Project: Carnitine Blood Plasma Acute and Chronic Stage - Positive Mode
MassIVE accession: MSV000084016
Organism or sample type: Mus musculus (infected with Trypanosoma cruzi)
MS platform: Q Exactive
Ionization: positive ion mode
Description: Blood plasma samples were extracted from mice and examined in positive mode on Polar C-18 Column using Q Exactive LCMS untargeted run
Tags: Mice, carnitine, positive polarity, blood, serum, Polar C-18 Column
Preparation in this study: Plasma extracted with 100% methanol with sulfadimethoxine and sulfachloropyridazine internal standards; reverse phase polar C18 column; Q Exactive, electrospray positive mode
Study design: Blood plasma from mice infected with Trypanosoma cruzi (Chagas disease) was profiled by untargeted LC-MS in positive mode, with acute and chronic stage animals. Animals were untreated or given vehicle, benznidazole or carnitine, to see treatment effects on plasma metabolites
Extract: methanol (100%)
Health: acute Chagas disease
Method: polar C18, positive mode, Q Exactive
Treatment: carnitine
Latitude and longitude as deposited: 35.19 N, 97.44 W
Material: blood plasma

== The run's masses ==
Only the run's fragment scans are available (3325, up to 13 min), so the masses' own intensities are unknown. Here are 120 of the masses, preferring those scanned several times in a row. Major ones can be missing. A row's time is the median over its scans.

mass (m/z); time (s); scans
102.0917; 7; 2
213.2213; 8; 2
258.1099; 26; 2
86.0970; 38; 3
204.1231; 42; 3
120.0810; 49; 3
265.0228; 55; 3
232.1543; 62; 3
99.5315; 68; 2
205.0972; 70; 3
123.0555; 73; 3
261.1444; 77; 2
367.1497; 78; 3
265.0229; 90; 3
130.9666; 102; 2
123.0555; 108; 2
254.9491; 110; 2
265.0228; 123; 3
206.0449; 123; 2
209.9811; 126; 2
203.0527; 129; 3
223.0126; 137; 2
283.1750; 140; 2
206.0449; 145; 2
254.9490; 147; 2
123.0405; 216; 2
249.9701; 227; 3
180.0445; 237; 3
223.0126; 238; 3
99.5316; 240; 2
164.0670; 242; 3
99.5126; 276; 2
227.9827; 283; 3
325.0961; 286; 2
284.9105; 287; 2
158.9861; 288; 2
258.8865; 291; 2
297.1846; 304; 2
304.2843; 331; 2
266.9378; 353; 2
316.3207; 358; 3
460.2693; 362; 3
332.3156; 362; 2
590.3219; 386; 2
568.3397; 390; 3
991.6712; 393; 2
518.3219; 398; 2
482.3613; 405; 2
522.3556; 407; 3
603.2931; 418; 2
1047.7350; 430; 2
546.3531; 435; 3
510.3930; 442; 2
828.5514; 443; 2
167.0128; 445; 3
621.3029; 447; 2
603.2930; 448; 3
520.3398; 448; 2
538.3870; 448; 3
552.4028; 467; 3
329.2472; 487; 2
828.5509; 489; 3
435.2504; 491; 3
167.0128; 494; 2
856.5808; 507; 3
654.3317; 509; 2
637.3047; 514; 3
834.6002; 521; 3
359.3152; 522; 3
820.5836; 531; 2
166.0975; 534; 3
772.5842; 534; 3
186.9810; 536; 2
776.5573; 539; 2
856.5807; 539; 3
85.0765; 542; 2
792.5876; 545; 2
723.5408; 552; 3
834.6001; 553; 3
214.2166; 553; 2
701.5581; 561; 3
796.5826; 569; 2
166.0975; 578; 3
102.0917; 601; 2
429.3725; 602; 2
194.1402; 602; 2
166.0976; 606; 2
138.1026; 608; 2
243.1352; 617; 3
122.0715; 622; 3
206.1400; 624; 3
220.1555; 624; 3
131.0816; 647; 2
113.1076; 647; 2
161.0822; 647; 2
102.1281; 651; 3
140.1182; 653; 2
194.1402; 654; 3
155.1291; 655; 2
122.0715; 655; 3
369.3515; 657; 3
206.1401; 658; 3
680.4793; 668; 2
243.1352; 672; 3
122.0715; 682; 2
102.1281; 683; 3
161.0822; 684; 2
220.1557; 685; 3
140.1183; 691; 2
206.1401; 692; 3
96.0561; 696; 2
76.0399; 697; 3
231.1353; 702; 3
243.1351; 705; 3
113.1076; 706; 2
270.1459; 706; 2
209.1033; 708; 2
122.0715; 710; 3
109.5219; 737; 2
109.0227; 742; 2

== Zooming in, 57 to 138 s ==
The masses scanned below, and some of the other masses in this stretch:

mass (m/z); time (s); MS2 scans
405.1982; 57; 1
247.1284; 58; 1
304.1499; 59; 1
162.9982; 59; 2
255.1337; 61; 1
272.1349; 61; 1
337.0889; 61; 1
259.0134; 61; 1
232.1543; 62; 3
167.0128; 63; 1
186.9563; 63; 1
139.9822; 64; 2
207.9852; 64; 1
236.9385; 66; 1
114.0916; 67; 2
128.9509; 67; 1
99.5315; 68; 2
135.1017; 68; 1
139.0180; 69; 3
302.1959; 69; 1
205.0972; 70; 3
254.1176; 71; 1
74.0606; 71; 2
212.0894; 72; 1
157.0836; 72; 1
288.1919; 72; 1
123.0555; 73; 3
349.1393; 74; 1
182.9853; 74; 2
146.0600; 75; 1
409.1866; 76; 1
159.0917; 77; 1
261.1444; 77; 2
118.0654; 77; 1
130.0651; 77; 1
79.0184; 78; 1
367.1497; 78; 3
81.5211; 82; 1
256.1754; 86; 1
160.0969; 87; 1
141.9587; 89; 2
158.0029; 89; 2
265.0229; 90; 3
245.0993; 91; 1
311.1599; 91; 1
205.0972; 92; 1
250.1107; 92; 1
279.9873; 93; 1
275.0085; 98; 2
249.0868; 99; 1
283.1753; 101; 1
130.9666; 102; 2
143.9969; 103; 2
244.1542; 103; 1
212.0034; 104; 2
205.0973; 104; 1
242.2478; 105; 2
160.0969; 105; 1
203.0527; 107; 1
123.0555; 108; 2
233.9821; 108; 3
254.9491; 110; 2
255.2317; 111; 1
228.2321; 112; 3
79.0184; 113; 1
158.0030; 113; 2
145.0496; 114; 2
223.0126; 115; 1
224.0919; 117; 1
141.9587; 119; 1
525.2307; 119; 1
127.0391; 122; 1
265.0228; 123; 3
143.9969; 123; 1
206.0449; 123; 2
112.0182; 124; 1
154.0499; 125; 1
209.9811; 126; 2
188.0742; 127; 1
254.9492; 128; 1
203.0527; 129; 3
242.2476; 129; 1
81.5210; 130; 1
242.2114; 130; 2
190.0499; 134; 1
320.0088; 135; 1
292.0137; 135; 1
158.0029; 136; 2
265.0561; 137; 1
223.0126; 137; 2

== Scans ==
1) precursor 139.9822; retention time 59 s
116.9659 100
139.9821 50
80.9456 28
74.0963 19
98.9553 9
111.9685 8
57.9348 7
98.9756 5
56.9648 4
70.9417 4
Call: Reads as inorganic or metal-containing ion. (p = 0.80)

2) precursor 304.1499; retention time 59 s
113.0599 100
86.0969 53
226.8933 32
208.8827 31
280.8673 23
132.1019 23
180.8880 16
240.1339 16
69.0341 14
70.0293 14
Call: Ion formula probably C12H22N3O6+. (p = 0.68).
Fragment ions:
240.1339 C11H18N3O3+ (loss of CH2O2 + H2O)
132.1019 C6H14NO2+
113.0599 C6H9O2+
86.0969 C5H12N+
70.0293 C3H4NO+
69.0341 C4H5O+
Chance of each structure for C12H21N3O6 [M+H]+:
11% Asp-Gly-Leu, CC(C)CC(NC(=O)CNC(=O)C(N)CC(=O)O)C(=O)O
7% Gly-Asp-Leu, CC(C)CC(NC(=O)C(CC(=O)O)NC(=O)CN)C(=O)O
6% Gly-Asp-Ile, CCC(C)C(NC(=O)C(CC(=O)O)NC(=O)CN)C(=O)O
76% something else

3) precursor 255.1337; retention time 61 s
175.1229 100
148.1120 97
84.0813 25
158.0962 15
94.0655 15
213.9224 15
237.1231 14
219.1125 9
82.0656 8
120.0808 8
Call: [M+H]+ of C12H18N2O4; best candidate, uncertain: pyrraline, NC(CCCCn1c(C=O)ccc1CO)C(=O)O. (p = 0.69).
Fragment ions:
237.1231 C12H17N2O3+ (loss of H2O)
219.1125 C12H15N2O2+ (loss of 2 H2O)
175.1229 C11H15N2+ (loss of CH4O4)
158.0962 C11H12N+
148.1120 C10H14N+
120.0808 C8H10N+
94.0655 C6H8N+
84.0813 C5H10N+
82.0656 C5H8N+
Chance of each structure for C12H18N2O4 [M+H]+:
69% pyrraline, NC(CCCCn1c(C=O)ccc1CO)C(=O)O
4% NC(CCCCc1cc(CO)[nH]c1C=O)C(=O)O
27% something else

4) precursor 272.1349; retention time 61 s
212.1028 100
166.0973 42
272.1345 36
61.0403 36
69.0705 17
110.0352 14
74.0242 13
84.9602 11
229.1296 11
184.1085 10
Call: Likely formula C10H17N5O4 ([M+H]+, ion C10H18N5O4+). (p = 0.85).
Fragment ions:
272.1345 C10H18N5O4+ (precursor)
229.1296 C9H17N4O3+ (loss of HNCO)
212.1028 C9H14N3O3+ (loss of CH4N2O)
184.1085 C8H14N3O2+ (loss of C2H4N2O2)
166.0973 C8H12N3O+
110.0352 C4H4N3O+
74.0242 C2H4NO2+
69.0705 C5H9+

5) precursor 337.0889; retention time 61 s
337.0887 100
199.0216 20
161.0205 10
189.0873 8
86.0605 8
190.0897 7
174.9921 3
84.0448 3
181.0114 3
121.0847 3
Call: Low-mass fragments fit 86.0605 C4H8NO+, 84.0448 C4H6NO+.

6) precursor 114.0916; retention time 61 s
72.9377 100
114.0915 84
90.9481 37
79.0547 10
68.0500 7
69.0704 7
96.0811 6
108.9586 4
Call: Composition C6H12NO+; not identified further. Some main peaks are unassigned, so the spectrum may be mixed.

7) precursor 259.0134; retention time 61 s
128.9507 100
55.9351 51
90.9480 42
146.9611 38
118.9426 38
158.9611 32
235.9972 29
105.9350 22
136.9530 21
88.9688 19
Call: Reads as inorganic or metal-containing ion. (p = 0.80)

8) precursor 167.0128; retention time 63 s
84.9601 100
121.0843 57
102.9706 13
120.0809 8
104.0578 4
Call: Reads as inorganic or metal-containing ion. This scan alone may not settle the call. (p = 0.78)

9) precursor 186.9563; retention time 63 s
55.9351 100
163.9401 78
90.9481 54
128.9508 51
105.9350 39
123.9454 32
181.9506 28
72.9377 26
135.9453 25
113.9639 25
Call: Reads as inorganic or metal-containing ion. (p = 0.80)

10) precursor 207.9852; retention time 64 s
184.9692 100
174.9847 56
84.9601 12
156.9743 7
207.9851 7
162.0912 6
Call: Reads as inorganic or metal-containing ion. (p = 0.80)

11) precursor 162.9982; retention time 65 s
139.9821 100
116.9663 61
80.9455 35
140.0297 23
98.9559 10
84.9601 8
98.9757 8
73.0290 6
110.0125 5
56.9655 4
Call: Reads as inorganic or metal-containing ion. This scan alone may not settle the call. (p = 0.78)

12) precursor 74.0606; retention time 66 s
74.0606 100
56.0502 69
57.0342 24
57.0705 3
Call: Ion formula probably C3H8NO+. (p = 0.89).
Fragment ions:
74.0606 C3H8NO+ (precursor)
57.0342 C3H5O+ (loss of NH3)
56.0502 C3H6N+ (loss of H2O)
Chance of each structure for C3H7NO [M+H]+:
15% 2-aminoprop-2-en-1-ol, C=C(N)CO
11% N-Methylacetamide, CNC(C)=O
9% Propanamide, CCC(N)=O
8% 3-aminoprop-2-en-1-ol, NC=CCO
7% Aminoacetone, CC(=O)CN
50% something else

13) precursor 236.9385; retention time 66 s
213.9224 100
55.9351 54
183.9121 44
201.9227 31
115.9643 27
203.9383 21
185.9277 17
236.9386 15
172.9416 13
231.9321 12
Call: Reads as inorganic or metal-containing ion. (p = 0.80)

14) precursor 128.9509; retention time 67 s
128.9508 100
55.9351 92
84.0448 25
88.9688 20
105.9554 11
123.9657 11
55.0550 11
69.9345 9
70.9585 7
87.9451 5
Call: Ion formula probably C2H3Cl2O2+. Some main peaks are unassigned, so the spectrum may be mixed.

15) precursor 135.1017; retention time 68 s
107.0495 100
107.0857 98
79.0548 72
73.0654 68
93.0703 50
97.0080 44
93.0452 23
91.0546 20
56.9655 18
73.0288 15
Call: Composition C6H15O3+; not identified further.

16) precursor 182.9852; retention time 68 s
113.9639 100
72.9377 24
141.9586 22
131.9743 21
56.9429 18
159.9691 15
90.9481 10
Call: Reads as inorganic or metal-containing ion. (p = 0.80)

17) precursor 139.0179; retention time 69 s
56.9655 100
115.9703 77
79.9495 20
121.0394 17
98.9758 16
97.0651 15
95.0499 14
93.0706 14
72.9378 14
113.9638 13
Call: Unknown.

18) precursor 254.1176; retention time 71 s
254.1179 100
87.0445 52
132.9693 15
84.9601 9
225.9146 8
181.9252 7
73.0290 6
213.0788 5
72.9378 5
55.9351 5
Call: Formula candidates: C16H16NO2+, score 0.73. The first would be C16H15NO2 as [M+H]+. Assuming C16H16NO2+: fragments: 87.0445 C4H7O2+, 73.0290 C3H5O2+.

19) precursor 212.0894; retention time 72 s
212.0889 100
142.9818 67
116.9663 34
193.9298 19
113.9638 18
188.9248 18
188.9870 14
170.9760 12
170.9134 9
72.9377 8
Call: Composition C8H15NNaO4+; not identified further. Another ion of the same compound would help confirm this. Some main peaks are unassigned, so the spectrum may be mixed.

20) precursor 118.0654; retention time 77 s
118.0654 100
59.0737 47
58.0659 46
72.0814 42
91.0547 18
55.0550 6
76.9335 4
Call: Composition C8H8N+; not identified further.

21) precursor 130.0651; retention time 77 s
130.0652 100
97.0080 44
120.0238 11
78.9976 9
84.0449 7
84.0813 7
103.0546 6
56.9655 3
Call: Composition C9H8N+; not identified further.

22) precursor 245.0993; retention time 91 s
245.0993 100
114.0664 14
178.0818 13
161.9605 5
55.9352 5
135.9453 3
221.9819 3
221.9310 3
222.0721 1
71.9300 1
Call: Composition C9H18NaO6+; not identified further. Another ion of the same compound would help confirm this.

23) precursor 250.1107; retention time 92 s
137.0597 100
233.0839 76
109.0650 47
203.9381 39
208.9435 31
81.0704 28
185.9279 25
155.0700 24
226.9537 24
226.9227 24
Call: Likely formula C10H16O4S ([M+NH4]+, ion C10H20NO4S+). (p = 0.73).
Fragment ions:
233.0839 C10H17O4S+ (loss of NH3)
155.0700 C8H11O3+
137.0597 C8H9O2+
109.0650 C7H9O+
81.0704 C6H9+

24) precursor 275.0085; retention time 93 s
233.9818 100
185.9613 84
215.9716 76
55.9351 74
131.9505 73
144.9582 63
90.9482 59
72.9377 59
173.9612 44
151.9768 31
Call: Reads as inorganic or metal-containing ion. (p = 0.80)

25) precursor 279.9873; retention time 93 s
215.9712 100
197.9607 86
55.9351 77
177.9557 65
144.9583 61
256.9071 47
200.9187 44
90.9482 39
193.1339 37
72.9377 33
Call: Reads as inorganic or metal-containing ion. (p = 0.80)

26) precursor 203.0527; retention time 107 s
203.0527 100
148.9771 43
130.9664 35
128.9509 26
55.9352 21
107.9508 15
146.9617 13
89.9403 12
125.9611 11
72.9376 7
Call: Reads as inorganic or metal-containing ion. (p = 0.80)

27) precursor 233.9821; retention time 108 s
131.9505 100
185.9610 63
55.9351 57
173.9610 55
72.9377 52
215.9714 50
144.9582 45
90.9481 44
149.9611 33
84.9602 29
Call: Reads as inorganic or metal-containing ion. (p = 0.80)

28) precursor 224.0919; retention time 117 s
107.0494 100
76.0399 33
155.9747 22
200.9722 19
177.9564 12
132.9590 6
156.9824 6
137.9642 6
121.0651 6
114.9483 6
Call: [M+H]+ of C11H13NO4, probably 2-[3-(4-hydroxyphenyl)propanoylamino]acetic acid, O=C(O)CNC(=O)CCc1ccc(O)cc1. (p = 0.74).
Fragment ions:
121.0651 C8H9O+ from *CCc1ccc(O)cc1
107.0494 C7H7O+ hydroxybenzyl
76.0399 C2H6NO2+
Chance of each structure for C11H13NO4 [M+H]+:
74% 2-[3-(4-hydroxyphenyl)propanoylamino]acetic acid, O=C(O)CNC(=O)CCc1ccc(O)cc1
26% something else

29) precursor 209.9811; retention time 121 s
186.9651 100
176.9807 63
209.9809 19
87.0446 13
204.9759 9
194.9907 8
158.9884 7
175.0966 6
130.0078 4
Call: Reads as inorganic or metal-containing ion. (p = 0.80)

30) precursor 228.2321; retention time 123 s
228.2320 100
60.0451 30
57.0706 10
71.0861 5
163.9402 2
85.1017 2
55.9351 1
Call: Likely formula C14H29NO ([M+H]+, ion C14H30NO+). (p = 0.94).
Fragment ions:
228.2320 C14H30NO+ (precursor)
85.1017 C6H13+
71.0861 C5H11+
60.0451 C2H6NO+
57.0706 C4H9+
Chance of each structure for C14H29NO [M+H]+:
48% N-dodecylacetamide, CCCCCCCCCCCCNC(C)=O
52% something else

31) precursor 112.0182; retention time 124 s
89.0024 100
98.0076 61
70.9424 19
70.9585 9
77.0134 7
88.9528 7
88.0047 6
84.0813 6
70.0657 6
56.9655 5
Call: Not annotated.

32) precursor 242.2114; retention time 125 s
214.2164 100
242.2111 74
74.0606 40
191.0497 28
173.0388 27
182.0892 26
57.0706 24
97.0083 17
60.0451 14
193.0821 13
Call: Composition C14H28NO2+; not identified further. (p = 0.97).
Fragment ions:
242.2111 C14H28NO2+ (precursor)
214.2164 C13H28NO+ (loss of CO)
74.0606 C3H8NO+
60.0451 C2H6NO+
57.0706 C4H9+

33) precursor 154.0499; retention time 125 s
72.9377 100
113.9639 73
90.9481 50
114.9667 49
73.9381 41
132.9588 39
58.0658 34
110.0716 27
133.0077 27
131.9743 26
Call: Ion formula probably C7H8NO3+. Some main peaks are unassigned, so the spectrum may be mixed.

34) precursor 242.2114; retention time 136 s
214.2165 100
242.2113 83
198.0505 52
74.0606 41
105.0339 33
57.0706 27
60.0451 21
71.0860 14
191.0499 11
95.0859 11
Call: Composition C14H28NO2+; not identified further. (p = 0.97).
Fragment ions:
242.2113 C14H28NO2+ (precursor)
214.2165 C13H28NO+ (loss of CO)
95.0859 C7H11+
74.0606 C3H8NO+
71.0860 C5H11+
60.0451 C2H6NO+
57.0706 C4H9+

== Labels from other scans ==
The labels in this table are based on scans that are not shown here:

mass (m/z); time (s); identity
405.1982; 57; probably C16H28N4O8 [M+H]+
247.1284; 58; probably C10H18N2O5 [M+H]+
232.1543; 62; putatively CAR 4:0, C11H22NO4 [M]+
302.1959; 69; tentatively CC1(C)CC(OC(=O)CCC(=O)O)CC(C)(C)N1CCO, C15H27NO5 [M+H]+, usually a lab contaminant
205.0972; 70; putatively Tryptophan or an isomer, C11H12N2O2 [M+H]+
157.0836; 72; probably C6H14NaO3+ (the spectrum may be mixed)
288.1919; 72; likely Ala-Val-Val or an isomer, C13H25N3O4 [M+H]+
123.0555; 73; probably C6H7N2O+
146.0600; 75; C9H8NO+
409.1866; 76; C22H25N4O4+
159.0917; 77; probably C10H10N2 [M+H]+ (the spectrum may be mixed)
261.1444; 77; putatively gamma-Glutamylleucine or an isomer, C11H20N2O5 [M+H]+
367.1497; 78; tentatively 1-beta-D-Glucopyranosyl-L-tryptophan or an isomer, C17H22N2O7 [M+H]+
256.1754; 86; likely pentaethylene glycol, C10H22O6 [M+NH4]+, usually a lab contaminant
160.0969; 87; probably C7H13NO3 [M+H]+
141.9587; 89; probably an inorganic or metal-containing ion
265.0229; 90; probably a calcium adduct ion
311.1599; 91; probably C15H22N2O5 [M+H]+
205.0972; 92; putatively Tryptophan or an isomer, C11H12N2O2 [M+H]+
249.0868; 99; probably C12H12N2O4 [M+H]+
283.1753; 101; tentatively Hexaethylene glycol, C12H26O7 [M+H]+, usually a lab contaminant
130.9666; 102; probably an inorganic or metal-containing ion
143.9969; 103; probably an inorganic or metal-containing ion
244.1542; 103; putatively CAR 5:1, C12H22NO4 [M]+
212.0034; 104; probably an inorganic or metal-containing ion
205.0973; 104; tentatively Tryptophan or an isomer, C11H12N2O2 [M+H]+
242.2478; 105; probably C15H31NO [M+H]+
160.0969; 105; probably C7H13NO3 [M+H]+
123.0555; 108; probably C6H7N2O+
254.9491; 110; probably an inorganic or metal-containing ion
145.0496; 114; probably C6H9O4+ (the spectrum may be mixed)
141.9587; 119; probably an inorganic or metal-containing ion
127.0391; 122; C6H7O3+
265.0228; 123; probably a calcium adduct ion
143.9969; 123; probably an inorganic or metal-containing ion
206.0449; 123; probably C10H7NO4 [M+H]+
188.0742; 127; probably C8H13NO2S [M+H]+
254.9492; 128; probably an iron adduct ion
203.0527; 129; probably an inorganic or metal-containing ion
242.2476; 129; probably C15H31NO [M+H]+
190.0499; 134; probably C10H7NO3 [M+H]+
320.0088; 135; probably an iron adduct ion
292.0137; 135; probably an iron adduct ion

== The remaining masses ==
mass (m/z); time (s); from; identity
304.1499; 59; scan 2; tentatively C12H22N3O6+
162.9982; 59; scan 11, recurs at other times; probably an inorganic or metal-containing ion (perhaps background, or a peak's tail)
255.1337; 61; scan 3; tentatively pyrraline, C12H18N2O4 [M+H]+
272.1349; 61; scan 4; probably C10H17N5O4 [M+H]+
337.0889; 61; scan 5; unknown
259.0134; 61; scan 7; probably an inorganic or metal-containing ion
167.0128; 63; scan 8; probably an inorganic or metal-containing ion
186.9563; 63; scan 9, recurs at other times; probably an inorganic or metal-containing ion (perhaps background, or a peak's tail)
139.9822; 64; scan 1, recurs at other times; probably an inorganic or metal-containing ion (perhaps background, or a peak's tail)
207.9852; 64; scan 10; probably an inorganic or metal-containing ion
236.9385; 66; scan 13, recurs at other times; probably an inorganic or metal-containing ion (perhaps background, or a peak's tail)
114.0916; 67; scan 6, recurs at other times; probably C6H12NO+ (the spectrum may be mixed) (perhaps background, or a peak's tail)
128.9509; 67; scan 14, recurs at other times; tentatively C2H3Cl2O2+ (the spectrum may be mixed) (perhaps background, or a peak's tail)
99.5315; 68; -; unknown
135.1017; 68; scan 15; probably C6H15O3+
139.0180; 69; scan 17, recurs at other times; unknown (perhaps background, or a peak's tail)
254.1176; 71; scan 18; unknown
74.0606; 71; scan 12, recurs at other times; tentatively C3H8NO+ (perhaps background, or a peak's tail)
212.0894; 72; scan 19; probably C8H15NNaO4+ (the spectrum may be mixed)
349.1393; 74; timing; probably [M+H-H2O]+ of the molecule that gives 367.1497 (tentatively 1-beta-D-Glucopyranosyl-L-tryptophan or an isomer)
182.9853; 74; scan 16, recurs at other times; probably an inorganic or metal-containing ion (perhaps background, or a peak's tail)
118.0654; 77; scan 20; probably C8H8N+
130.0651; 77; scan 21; probably C9H8N+
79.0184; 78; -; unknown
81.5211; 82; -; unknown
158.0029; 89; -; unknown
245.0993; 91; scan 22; probably C9H18NaO6+
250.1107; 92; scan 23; probably C10H16O4S [M+NH4]+
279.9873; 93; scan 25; probably an inorganic or metal-containing ion
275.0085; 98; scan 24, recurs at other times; probably an inorganic or metal-containing ion (perhaps background, or a peak's tail)
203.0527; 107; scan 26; probably an inorganic or metal-containing ion
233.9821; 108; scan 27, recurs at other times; probably an inorganic or metal-containing ion (perhaps background, or a peak's tail)
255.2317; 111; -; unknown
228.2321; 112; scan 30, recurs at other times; probably C14H29NO [M+H]+ (perhaps background, or a peak's tail)
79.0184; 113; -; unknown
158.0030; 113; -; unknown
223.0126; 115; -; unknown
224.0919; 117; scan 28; likely 2-[3-(4-hydroxyphenyl)propanoylamino]acetic acid, C11H13NO4 [M+H]+
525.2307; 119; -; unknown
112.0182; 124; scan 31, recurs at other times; unknown (perhaps background, or a peak's tail)
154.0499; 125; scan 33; tentatively C7H8NO3+ (the spectrum may be mixed)
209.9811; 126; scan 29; probably an inorganic or metal-containing ion
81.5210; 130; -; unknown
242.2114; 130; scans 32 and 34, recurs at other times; C14H28NO2+ (perhaps background, or a peak's tail)
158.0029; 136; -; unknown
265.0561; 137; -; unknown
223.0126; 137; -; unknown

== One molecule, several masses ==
- At 78 s, 2 masses probably come from one molecule, tentatively 1-beta-D-Glucopyranosyl-L-tryptophan or an isomer (C17H22N2O7): 367.1497 [M+H]+ and 349.1393 [M+H-H2O]+.